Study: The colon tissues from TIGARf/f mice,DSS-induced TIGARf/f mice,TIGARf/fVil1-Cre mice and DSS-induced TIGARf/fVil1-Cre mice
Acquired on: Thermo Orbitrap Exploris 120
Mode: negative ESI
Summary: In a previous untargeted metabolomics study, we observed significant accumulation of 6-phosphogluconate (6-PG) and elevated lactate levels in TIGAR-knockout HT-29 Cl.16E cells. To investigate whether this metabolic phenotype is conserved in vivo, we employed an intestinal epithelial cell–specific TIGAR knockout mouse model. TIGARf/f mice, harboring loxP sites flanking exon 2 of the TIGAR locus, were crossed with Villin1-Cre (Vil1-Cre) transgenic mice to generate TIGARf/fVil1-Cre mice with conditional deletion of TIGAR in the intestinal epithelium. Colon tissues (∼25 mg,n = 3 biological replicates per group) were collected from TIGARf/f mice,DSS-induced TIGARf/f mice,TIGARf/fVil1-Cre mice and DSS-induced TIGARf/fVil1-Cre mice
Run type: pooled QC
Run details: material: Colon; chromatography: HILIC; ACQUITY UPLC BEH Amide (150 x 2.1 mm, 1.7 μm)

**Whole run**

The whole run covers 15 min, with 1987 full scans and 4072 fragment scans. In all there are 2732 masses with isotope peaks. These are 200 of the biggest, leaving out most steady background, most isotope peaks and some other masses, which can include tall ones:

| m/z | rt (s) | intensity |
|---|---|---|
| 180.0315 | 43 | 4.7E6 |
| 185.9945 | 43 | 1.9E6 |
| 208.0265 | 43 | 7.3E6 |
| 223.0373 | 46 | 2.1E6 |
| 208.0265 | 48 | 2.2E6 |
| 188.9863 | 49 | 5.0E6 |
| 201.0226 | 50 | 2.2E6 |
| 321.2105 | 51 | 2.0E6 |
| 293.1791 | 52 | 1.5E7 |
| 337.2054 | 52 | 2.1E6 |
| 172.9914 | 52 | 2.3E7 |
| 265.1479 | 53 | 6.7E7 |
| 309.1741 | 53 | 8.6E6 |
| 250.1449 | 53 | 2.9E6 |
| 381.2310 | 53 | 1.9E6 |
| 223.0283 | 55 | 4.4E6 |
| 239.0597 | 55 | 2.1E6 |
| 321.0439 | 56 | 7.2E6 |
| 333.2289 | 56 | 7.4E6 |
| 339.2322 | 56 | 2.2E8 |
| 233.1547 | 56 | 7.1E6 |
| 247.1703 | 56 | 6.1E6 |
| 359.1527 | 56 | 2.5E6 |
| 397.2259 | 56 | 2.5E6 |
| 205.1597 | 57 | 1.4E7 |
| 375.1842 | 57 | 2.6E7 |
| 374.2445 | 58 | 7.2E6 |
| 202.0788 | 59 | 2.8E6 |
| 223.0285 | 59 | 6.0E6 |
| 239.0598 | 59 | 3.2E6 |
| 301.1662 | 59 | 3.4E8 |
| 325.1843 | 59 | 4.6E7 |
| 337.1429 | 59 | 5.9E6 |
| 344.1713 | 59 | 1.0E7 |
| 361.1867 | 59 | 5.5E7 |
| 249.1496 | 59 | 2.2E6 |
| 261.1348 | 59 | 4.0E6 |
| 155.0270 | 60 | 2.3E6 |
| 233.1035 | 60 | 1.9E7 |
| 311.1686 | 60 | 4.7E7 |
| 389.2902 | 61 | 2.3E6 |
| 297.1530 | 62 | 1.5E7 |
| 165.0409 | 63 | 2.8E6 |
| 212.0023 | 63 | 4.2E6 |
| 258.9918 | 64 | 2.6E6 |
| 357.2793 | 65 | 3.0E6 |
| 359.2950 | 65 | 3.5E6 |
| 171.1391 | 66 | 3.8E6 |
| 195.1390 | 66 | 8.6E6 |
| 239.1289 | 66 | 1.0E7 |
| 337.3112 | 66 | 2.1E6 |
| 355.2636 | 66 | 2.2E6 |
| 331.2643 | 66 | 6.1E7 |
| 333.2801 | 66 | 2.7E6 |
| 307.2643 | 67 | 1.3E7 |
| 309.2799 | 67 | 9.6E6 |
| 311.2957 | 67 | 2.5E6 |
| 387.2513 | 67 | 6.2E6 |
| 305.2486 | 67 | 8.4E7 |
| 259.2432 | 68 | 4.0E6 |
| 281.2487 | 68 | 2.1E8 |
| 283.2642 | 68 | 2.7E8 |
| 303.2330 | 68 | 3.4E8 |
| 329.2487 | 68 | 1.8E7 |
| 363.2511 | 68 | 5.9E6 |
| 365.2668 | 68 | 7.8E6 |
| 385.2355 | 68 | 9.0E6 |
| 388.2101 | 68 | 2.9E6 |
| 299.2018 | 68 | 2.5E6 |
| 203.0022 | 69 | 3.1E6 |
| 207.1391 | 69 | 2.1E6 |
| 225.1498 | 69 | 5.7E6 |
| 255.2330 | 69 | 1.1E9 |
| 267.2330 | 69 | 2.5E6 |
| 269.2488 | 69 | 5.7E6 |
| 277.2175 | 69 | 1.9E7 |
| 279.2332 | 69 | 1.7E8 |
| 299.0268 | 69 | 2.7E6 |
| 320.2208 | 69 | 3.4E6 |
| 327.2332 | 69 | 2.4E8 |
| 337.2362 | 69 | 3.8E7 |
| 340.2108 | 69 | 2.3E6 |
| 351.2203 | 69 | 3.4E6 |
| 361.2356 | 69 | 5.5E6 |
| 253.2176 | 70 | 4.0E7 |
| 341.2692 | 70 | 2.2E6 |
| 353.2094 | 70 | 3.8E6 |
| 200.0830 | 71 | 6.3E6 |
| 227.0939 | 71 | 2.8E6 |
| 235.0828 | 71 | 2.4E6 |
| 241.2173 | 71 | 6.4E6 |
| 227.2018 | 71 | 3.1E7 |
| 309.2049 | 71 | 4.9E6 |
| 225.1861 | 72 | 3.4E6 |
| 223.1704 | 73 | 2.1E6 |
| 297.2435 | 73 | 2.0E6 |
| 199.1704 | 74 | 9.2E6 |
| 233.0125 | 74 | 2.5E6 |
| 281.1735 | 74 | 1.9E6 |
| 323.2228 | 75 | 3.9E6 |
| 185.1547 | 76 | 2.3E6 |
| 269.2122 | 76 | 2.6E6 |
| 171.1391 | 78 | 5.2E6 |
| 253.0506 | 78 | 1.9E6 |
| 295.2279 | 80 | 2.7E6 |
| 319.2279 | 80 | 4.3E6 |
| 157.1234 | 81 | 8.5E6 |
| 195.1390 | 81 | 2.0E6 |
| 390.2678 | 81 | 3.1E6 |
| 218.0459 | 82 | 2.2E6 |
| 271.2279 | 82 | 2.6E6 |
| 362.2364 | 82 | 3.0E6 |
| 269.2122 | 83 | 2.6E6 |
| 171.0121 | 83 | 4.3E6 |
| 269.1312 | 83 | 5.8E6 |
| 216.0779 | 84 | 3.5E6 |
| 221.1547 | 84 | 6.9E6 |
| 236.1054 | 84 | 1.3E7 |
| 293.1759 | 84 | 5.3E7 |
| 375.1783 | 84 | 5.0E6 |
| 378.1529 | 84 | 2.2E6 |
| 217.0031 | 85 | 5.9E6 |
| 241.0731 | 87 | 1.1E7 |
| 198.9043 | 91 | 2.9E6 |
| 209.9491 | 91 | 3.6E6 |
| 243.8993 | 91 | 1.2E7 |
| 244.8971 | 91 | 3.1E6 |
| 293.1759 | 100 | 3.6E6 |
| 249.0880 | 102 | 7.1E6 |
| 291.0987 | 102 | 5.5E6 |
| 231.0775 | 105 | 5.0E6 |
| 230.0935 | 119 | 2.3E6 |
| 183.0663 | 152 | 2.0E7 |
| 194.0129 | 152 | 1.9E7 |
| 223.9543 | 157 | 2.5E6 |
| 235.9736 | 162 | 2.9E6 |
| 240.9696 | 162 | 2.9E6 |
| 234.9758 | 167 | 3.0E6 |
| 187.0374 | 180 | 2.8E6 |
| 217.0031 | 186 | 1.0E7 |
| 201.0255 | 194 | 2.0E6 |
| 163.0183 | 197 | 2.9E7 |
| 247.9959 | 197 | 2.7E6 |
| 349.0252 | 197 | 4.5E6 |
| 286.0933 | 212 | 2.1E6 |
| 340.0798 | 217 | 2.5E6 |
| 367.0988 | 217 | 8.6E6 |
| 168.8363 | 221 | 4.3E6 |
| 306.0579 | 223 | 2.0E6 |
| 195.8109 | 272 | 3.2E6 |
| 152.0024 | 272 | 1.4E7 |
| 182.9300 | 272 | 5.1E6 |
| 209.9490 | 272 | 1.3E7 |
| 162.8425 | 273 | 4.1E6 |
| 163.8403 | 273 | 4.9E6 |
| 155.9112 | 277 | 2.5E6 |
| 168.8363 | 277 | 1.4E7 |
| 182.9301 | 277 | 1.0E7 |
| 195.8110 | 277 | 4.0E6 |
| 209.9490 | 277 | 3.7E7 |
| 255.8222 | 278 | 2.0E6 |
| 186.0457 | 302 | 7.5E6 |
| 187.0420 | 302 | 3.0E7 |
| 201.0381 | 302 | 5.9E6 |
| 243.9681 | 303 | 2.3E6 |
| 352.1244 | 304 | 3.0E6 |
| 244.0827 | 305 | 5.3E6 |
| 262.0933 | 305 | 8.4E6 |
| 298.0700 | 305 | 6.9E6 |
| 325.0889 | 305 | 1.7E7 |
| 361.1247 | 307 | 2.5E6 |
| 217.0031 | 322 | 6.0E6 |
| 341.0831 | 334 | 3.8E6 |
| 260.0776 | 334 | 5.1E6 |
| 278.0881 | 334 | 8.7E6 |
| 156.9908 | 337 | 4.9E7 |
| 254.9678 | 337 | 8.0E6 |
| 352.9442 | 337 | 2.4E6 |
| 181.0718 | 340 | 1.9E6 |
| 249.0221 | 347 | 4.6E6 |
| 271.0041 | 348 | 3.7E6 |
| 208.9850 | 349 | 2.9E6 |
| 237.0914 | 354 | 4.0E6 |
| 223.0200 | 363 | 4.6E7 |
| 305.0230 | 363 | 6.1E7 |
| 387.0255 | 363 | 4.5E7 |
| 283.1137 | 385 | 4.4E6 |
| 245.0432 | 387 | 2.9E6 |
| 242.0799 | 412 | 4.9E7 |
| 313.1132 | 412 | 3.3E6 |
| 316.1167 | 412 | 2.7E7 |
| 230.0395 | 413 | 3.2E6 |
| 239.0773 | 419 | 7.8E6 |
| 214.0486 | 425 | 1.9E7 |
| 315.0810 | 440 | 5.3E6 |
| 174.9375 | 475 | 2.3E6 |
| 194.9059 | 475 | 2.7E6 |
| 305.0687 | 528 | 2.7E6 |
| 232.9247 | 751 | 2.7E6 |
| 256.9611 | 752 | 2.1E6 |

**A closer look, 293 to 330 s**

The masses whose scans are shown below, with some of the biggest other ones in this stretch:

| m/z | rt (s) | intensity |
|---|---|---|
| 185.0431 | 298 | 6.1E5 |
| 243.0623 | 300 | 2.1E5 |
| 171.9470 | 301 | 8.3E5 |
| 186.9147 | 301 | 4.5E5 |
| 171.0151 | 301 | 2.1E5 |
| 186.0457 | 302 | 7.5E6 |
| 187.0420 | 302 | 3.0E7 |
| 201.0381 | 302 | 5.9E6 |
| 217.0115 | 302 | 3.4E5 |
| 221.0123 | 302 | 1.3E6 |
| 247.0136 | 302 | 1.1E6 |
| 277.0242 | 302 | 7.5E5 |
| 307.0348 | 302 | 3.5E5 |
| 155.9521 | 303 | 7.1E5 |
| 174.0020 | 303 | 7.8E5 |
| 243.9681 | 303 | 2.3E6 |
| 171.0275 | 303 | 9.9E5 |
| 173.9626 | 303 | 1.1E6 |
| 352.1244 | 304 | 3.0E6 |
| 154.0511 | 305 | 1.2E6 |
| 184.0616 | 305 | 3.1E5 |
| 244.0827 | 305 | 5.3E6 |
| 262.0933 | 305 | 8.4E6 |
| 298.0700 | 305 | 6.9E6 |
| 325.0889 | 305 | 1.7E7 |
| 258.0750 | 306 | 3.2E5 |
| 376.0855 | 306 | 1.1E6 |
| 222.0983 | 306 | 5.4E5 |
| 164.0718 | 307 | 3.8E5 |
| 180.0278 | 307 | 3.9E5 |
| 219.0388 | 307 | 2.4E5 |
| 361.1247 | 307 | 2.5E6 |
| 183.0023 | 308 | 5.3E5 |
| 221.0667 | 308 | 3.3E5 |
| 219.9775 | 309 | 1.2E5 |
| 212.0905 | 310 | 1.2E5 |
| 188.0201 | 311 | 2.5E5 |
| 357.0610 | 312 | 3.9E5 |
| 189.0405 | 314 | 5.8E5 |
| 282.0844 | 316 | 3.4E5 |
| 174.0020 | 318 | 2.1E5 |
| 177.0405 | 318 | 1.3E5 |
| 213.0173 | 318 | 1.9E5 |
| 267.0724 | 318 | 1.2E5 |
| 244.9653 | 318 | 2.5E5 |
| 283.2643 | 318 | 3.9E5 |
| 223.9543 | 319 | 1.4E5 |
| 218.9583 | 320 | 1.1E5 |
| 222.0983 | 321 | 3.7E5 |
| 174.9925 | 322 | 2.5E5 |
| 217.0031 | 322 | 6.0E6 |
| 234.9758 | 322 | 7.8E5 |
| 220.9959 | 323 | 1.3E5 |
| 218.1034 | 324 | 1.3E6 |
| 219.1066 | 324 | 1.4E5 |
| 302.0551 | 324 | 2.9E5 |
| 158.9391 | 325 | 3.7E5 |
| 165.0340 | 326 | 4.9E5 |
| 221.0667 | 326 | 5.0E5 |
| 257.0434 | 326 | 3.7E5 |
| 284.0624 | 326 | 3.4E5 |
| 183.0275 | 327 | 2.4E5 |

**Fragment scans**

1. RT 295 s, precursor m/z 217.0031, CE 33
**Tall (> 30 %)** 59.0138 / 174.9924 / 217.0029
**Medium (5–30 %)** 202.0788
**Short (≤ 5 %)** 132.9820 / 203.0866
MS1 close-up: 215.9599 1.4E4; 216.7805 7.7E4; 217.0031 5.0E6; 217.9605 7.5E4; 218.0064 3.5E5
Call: Losses from the precursor: C2H2O to 174.9924. Fragments with one fitting formula: 59.0138 C2H3O2-.

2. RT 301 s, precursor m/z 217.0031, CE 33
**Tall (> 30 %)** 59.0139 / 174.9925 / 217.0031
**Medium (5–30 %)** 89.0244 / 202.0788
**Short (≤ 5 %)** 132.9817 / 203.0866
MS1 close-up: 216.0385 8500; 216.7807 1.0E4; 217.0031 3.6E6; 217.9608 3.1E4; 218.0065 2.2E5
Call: Candidate ion formulas, none certain: C4H11O6P2- 0.25. Losses from the precursor: C2H2O to 174.9925. Fragments with one fitting formula: 89.0244 C3H5O3-, 59.0139 C2H3O2-. Possible markers: 89.0244 (lactate).

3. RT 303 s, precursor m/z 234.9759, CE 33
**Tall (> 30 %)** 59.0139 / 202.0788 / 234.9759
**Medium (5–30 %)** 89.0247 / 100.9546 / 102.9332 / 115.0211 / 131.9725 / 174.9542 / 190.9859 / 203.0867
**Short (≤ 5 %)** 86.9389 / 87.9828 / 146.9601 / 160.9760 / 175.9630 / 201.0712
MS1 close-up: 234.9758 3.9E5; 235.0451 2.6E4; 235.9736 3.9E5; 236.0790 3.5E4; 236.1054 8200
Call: Losses from the precursor: C2H4O2 to 174.9542. Fragments with one fitting formula: 59.0139 C2H3O2-.

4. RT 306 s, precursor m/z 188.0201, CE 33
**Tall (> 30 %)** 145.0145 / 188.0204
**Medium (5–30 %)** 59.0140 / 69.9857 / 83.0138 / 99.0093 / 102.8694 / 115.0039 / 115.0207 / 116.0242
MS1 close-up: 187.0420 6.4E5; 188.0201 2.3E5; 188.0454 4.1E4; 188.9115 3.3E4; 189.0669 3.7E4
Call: Best ion formula, uncertain: C6H6NO6-. Estimated probability 0.77.
Annotated peaks: m/z 59.0140 C2H3O2- (C4H3NO4 lost); m/z 83.0138 C4H3O2- (C2H3NO4 lost); m/z 99.0093 C4H3O3- (C2H3NO3 lost); m/z 115.0039 C4H3O4- (C2H3NO2 lost); m/z 145.0145 C5H5O5- (HNCO lost); m/z 188.0204 precursor

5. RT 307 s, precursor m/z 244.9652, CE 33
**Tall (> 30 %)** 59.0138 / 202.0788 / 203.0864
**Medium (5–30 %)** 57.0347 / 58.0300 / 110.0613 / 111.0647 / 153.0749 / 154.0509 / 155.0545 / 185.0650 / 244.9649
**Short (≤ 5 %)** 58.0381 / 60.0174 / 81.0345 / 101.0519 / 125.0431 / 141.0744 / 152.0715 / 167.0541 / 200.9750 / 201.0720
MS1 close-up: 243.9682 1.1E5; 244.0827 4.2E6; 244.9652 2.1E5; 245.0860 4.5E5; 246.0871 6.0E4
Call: Unknown. The spectrum may be mixed.

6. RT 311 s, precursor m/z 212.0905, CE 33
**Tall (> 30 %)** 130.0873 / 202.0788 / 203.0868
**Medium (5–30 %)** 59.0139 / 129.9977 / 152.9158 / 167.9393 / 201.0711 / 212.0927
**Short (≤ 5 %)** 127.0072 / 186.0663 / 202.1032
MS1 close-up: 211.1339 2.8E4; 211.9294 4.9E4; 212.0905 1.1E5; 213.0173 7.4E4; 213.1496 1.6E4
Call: Best ion formula, uncertain: C10H14NO4-. Some main peaks are unassigned, so the spectrum may be mixed.

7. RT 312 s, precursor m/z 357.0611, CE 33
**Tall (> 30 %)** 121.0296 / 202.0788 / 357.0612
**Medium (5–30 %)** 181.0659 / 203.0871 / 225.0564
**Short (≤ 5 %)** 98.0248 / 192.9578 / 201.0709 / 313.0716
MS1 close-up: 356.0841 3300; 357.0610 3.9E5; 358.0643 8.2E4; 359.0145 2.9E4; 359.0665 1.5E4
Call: Best ion formula, uncertain: C18H13O8-. Estimated probability 0.58.
Annotated peaks: m/z 121.0296 C7H5O2-; m/z 181.0659 C13H9O- (C5H4O7 lost); m/z 225.0564 C14H9O3- (C4H4O5 lost); m/z 313.0716 C17H13O6- (CO2 lost); m/z 357.0612 precursor
Chance of each structure for C18H14O8 [M-H]-: 0.18 Dibenzoyl-tartaric acid, O=C(OC(C(=O)O)C(OC(=O)c1ccccc1)C(=O)O)c1ccccc1; 0.18 4-[2-(4-carboxybenzoyl)oxyethoxycarbonyl]benzoic acid, O=C(O)c1ccc(C(=O)OCCOC(=O)c2ccc(C(=O)O)cc2)cc1; 0.03 3-[2-(3-carboxybenzoyl)oxyethoxycarbonyl]benzoic acid, O=C(O)c1cccc(C(=O)OCCOC(=O)c2cccc(C(=O)O)c2)c1; 0.61 not listed

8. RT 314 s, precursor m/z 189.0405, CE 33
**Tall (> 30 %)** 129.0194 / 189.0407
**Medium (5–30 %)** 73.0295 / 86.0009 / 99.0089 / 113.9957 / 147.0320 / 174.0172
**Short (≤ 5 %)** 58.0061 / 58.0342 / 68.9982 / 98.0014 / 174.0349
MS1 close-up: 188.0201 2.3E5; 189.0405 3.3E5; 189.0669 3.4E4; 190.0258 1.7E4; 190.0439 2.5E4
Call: The ion is C7H9O6-. Estimated probability 1.00.
Annotated peaks: m/z 73.0295 C3H5O2- (C4H4O4 lost); m/z 99.0089 C4H3O3- (C3H6O3 lost); m/z 113.9957 C4H2O4-•; m/z 129.0194 C5H5O4- (C2H4O2 lost); m/z 174.0172 C6H6O6-•; m/z 189.0407 precursor

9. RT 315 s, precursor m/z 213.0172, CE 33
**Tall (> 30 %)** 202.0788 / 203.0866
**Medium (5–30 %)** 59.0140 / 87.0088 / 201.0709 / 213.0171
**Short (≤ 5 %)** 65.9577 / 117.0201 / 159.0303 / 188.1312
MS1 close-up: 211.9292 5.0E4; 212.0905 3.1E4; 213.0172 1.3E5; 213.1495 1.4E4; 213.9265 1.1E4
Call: The ion is C6H10ClO6-. This ion alone may not settle the call. Some main peaks are unassigned, so the spectrum may be mixed.

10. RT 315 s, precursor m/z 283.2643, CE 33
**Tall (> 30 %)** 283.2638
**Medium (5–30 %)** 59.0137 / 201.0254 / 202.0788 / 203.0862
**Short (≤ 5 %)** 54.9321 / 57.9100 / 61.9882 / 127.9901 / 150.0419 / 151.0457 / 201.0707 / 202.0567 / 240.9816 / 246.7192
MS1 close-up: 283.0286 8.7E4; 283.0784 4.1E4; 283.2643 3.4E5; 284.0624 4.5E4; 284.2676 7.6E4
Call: The ion is C18H35O2-.

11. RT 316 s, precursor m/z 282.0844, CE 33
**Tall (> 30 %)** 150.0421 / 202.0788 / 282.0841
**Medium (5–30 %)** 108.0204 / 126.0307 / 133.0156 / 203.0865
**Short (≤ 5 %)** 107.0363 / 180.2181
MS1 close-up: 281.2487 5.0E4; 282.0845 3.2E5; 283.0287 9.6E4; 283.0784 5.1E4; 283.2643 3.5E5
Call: Tentatively Guanosine, Nc1nc2c(ncn2C2OC(CO)C(O)C2O)c(=O)[nH]1 or a related isomer (C10H13N5O5, [M-H]-). Estimated probability 0.65. Likely class: Purine nucleosides.
Annotated peaks: m/z 108.0204 C4H2N3O- (C6H10N2O4 lost); m/z 126.0307 C4H4N3O2- (C6H8N2O3 lost); m/z 150.0421 C5H4N5O- (C5H8O4 lost); m/z 282.0841 precursor
Chance of each structure for C10H13N5O5 [M-H]-: 0.22 Guanosine, Nc1nc2c(ncn2C2OC(CO)C(O)C2O)c(=O)[nH]1; 0.78 not listed

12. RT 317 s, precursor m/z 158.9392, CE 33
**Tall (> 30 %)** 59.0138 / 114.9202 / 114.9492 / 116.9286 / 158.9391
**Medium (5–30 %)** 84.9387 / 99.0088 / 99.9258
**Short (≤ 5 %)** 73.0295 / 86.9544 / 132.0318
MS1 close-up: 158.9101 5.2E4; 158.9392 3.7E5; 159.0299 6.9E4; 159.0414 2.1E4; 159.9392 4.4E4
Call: Reads as inorganic or metal-containing ion. Estimated probability 0.80.

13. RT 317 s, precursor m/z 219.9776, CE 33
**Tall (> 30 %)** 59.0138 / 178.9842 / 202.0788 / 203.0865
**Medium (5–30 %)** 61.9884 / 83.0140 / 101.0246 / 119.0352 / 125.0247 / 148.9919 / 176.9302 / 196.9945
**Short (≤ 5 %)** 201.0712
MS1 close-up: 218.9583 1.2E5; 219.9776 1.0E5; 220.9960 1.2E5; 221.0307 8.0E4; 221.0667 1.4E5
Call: Fragments with one fitting formula: 59.0138 C2H3O2-.

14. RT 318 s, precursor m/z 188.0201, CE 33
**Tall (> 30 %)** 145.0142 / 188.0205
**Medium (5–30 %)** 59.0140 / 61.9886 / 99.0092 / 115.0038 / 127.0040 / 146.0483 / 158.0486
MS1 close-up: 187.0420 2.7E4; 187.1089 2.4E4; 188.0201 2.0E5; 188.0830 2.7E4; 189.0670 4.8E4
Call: Best ion formula, uncertain: C6H6NO6-. Estimated probability 0.77.
Annotated peaks: m/z 59.0140 C2H3O2- (C4H3NO4 lost); m/z 99.0092 C4H3O3- (C2H3NO3 lost); m/z 115.0038 C4H3O4- (C2H3NO2 lost); m/z 127.0040 C5H3O4- (CH3NO2 lost); m/z 145.0142 C5H5O5- (HNCO lost); m/z 188.0205 precursor

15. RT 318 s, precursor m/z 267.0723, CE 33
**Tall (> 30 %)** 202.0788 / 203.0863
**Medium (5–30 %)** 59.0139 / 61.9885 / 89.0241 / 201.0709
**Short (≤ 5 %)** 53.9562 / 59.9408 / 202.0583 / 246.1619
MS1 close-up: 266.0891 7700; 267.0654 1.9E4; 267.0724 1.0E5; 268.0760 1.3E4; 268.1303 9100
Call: Fragments with one fitting formula: 89.0241 C3H5O3-, 59.0139 C2H3O2-. Possible markers: 89.0241 (lactate).

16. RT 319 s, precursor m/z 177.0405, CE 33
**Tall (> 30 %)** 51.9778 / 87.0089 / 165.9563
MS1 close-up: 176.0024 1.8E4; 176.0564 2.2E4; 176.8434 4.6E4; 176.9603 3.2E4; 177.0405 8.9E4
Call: Ion C6H9O6-, likely [M-H]- of C6H10O6; structure open. Estimated probability 0.86. The spectrum may be mixed.
Annotated peaks: m/z 87.0089 C3H3O3- (C3H6O3 lost)
Chance of each structure for C6H10O6 [M-H]-: 0.35 Glucosone, O=CC(=O)C(O)C(O)C(O)CO; 0.06 2-keto-3-deoxy-d-gluconic acid, O=C(O)C(=O)CC(O)C(O)CO; 0.05 sorbosone pyranose form, O=CC1(O)OCC(O)C(O)C1O; 0.54 not listed

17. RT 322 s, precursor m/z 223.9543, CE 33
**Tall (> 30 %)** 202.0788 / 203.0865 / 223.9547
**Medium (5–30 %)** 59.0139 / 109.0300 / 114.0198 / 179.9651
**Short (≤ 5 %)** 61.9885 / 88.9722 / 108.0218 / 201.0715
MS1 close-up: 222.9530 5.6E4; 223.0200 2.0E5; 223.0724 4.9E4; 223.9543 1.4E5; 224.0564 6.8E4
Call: Losses from the precursor: CO2 to 179.9651.

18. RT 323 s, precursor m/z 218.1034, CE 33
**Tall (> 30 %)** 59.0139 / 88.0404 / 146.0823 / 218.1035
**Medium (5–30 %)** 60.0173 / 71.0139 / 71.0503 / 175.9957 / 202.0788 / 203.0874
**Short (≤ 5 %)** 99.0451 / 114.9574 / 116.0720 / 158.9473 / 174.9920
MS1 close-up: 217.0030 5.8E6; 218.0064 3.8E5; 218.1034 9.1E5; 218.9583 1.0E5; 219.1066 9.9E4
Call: Formula C9H17NO5, ion [M-H]-. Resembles pantothenic acid (CC(C)(CO)C(O)C(=O)NCCC(=O)O) but not peak for peak; possibly an isomer. Class: Organooxygen compounds.
Annotated peaks: m/z 59.0139 C2H3O2- (C7H13NO3 lost); m/z 71.0139 C3H3O2- (C6H13NO3 lost); m/z 71.0503 C4H7O- (C5H9NO4 lost); m/z 88.0404 C3H6NO2- (C6H10O3 lost); m/z 99.0451 C5H7O2- (C4H9NO3 lost); m/z 116.0720 C5H10NO2- (C4H6O3 lost); m/z 146.0823 C6H12NO3- (C3H4O2 lost); m/z 218.1035 precursor

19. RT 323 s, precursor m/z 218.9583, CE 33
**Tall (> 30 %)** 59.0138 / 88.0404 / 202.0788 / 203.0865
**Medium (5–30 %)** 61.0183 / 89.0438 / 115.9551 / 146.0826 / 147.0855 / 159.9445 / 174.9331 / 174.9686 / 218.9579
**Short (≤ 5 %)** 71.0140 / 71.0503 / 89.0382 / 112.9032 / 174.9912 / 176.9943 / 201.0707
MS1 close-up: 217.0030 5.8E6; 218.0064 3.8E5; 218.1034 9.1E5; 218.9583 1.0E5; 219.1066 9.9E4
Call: Unknown. The spectrum may be mixed.

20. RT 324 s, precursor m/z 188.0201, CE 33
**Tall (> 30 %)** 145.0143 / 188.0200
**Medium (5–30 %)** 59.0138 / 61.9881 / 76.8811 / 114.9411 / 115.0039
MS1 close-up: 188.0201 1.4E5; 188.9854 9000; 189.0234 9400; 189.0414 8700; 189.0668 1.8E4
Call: Best ion formula, uncertain: C6H6NO6-. Estimated probability 0.77.
Annotated peaks: m/z 59.0138 C2H3O2- (C4H3NO4 lost); m/z 115.0039 C4H3O4- (C2H3NO2 lost); m/z 145.0143 C5H5O5- (HNCO lost); m/z 188.0200 precursor

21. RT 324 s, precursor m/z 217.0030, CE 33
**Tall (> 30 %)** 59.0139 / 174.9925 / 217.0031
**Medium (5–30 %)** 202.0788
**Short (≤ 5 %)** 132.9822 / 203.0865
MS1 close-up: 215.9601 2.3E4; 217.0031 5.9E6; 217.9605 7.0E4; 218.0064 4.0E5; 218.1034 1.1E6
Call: Candidate ion formulas, none certain: C4H11O6P2- 0.17. Losses from the precursor: C2H2O to 174.9925. Fragments with one fitting formula: 59.0139 C2H3O2-.

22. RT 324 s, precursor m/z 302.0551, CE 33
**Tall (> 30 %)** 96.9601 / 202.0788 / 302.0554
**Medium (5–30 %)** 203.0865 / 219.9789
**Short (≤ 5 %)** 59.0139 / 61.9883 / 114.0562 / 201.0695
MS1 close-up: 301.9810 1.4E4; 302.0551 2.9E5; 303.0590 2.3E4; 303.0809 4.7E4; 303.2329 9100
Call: Fragments with one fitting formula: 114.0562 C5H8NO2-, 59.0139 C2H3O2-.

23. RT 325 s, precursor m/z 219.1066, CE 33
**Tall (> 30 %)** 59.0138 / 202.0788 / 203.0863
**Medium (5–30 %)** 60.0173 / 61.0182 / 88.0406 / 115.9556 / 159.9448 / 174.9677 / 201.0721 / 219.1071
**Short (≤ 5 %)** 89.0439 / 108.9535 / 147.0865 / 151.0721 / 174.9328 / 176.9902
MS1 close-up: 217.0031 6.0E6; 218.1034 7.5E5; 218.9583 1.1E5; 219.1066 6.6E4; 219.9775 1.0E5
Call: The ion is C9H16NO5-. What was isolated is the M+1 isotope of that ion. The spectrum may be mixed.

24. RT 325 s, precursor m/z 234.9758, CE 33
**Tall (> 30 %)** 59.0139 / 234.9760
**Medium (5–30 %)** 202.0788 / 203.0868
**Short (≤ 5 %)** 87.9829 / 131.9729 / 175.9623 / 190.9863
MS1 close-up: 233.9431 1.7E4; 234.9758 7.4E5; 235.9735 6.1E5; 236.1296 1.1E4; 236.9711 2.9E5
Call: Candidate ion formulas, none certain: C6H4ClN2O6- 0.09. Fragments with one fitting formula: 59.0139 C2H3O2-.

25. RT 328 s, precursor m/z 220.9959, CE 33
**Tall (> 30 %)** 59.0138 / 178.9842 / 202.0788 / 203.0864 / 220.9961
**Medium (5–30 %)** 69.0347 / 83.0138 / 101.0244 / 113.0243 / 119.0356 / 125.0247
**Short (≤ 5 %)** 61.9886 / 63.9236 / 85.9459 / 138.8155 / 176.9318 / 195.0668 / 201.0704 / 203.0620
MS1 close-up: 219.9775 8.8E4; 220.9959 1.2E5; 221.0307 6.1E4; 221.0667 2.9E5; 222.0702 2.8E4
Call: Losses from the precursor: C2H2O to 178.9842. Fragments with one fitting formula: 113.0243 C5H5O3-, 101.0244 C4H5O3-, 83.0138 C4H3O2-, 69.0347 C4H5O-, 59.0138 C2H3O2-. Possible markers: 113.0243 (hexuronic acid or hexose fragment). The spectrum may be mixed.

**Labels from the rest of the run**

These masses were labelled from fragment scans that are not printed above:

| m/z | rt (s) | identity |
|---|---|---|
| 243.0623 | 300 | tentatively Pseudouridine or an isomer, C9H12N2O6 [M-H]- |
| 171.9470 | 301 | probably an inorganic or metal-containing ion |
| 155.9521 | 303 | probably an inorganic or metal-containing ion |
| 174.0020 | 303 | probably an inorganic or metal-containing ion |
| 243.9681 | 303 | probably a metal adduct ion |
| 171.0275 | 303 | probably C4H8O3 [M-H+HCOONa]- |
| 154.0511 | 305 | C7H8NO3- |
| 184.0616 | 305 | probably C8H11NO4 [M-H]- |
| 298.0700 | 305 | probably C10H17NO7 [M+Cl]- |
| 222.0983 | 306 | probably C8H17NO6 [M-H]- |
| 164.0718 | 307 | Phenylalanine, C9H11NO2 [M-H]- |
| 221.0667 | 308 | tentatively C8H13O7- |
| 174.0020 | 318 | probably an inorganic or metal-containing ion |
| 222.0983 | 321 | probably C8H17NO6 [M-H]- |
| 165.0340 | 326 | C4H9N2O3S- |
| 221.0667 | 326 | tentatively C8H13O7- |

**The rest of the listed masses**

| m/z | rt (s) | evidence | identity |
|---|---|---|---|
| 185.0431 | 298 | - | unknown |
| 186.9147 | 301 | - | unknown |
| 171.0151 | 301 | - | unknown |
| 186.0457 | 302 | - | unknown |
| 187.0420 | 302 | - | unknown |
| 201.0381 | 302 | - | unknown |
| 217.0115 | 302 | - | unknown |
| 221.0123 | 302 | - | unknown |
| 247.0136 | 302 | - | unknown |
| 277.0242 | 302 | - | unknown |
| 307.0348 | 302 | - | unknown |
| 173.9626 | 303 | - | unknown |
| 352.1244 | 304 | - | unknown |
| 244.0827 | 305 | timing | probably [M-H-H2O]- of the molecule that gives 298.0700 (C10H17NO7) |
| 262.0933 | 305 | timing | probably [M-H]- of the molecule that gives 298.0700 (C10H17NO7) |
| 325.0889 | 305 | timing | probably [M+NO3]- of the molecule that gives 298.0700 (C10H17NO7) |
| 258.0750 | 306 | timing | probably [M+Cl]- of the molecule that gives 222.0983 (C8H17NO6) |
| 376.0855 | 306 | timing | probably [M+CF3COO]- of the molecule that gives 298.0700 (C10H17NO7) |
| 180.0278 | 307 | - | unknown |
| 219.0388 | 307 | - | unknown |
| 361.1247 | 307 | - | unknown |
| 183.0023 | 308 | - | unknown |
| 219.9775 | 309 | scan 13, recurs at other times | unknown (perhaps background, or a peak's tail) |
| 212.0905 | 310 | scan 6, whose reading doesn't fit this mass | unknown |
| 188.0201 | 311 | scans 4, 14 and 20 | tentatively C6H6NO6- |
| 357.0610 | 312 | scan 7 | tentatively C18H13O8- |
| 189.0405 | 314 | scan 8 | C7H9O6- |
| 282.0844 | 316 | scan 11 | tentatively Guanosine or an isomer, C10H13N5O5 [M-H]- |
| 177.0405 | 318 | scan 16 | probably C6H10O6 [M-H]- (the spectrum may be mixed) |
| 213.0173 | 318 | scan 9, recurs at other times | probably C6H10ClO6- (the spectrum may be mixed) (perhaps background, or a peak's tail) |
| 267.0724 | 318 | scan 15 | unknown |
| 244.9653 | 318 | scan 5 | unknown |
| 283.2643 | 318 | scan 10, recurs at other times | probably C18H35O2- (perhaps background, or a peak's tail) |
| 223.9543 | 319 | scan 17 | unknown |
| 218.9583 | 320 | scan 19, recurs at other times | unknown (perhaps background, or a peak's tail) |
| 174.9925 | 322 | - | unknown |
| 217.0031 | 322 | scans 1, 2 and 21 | unknown |
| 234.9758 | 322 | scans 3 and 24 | unknown |
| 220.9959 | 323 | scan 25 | unknown |
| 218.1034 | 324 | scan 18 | tentatively pantothenic acid or an isomer, C9H17NO5 [M-H]- |
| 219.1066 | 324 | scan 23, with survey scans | probably an isotope peak of 218.1034 |
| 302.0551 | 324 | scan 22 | unknown |
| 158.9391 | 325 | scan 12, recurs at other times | probably an inorganic or metal-containing ion (perhaps background, or a peak's tail) |
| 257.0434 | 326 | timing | probably [M+Cl]- of the molecule that gives 221.0667 (tentatively C8H14O7) |
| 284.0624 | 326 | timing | probably [M+NO3]- of the molecule that gives 221.0667 (tentatively C8H14O7) |
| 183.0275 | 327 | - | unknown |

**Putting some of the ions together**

- At 305 s, 5 masses probably come from one molecule, C10H17NO7: 298.0700 [M+Cl]-, 262.0933 [M-H]-, 325.0889 [M+NO3]-, 376.0855 [M+CF3COO]- and 244.0827 [M-H-H2O]-.
- At 306 s, 2 masses probably come from one molecule, C8H17NO6: 222.0983 [M-H]- and 258.0750 [M+Cl]-.
- At 326 s, 3 masses probably come from one molecule, C8H14O7: 221.0667 [M-H]-, 257.0434 [M+Cl]- and 284.0624 [M+NO3]-.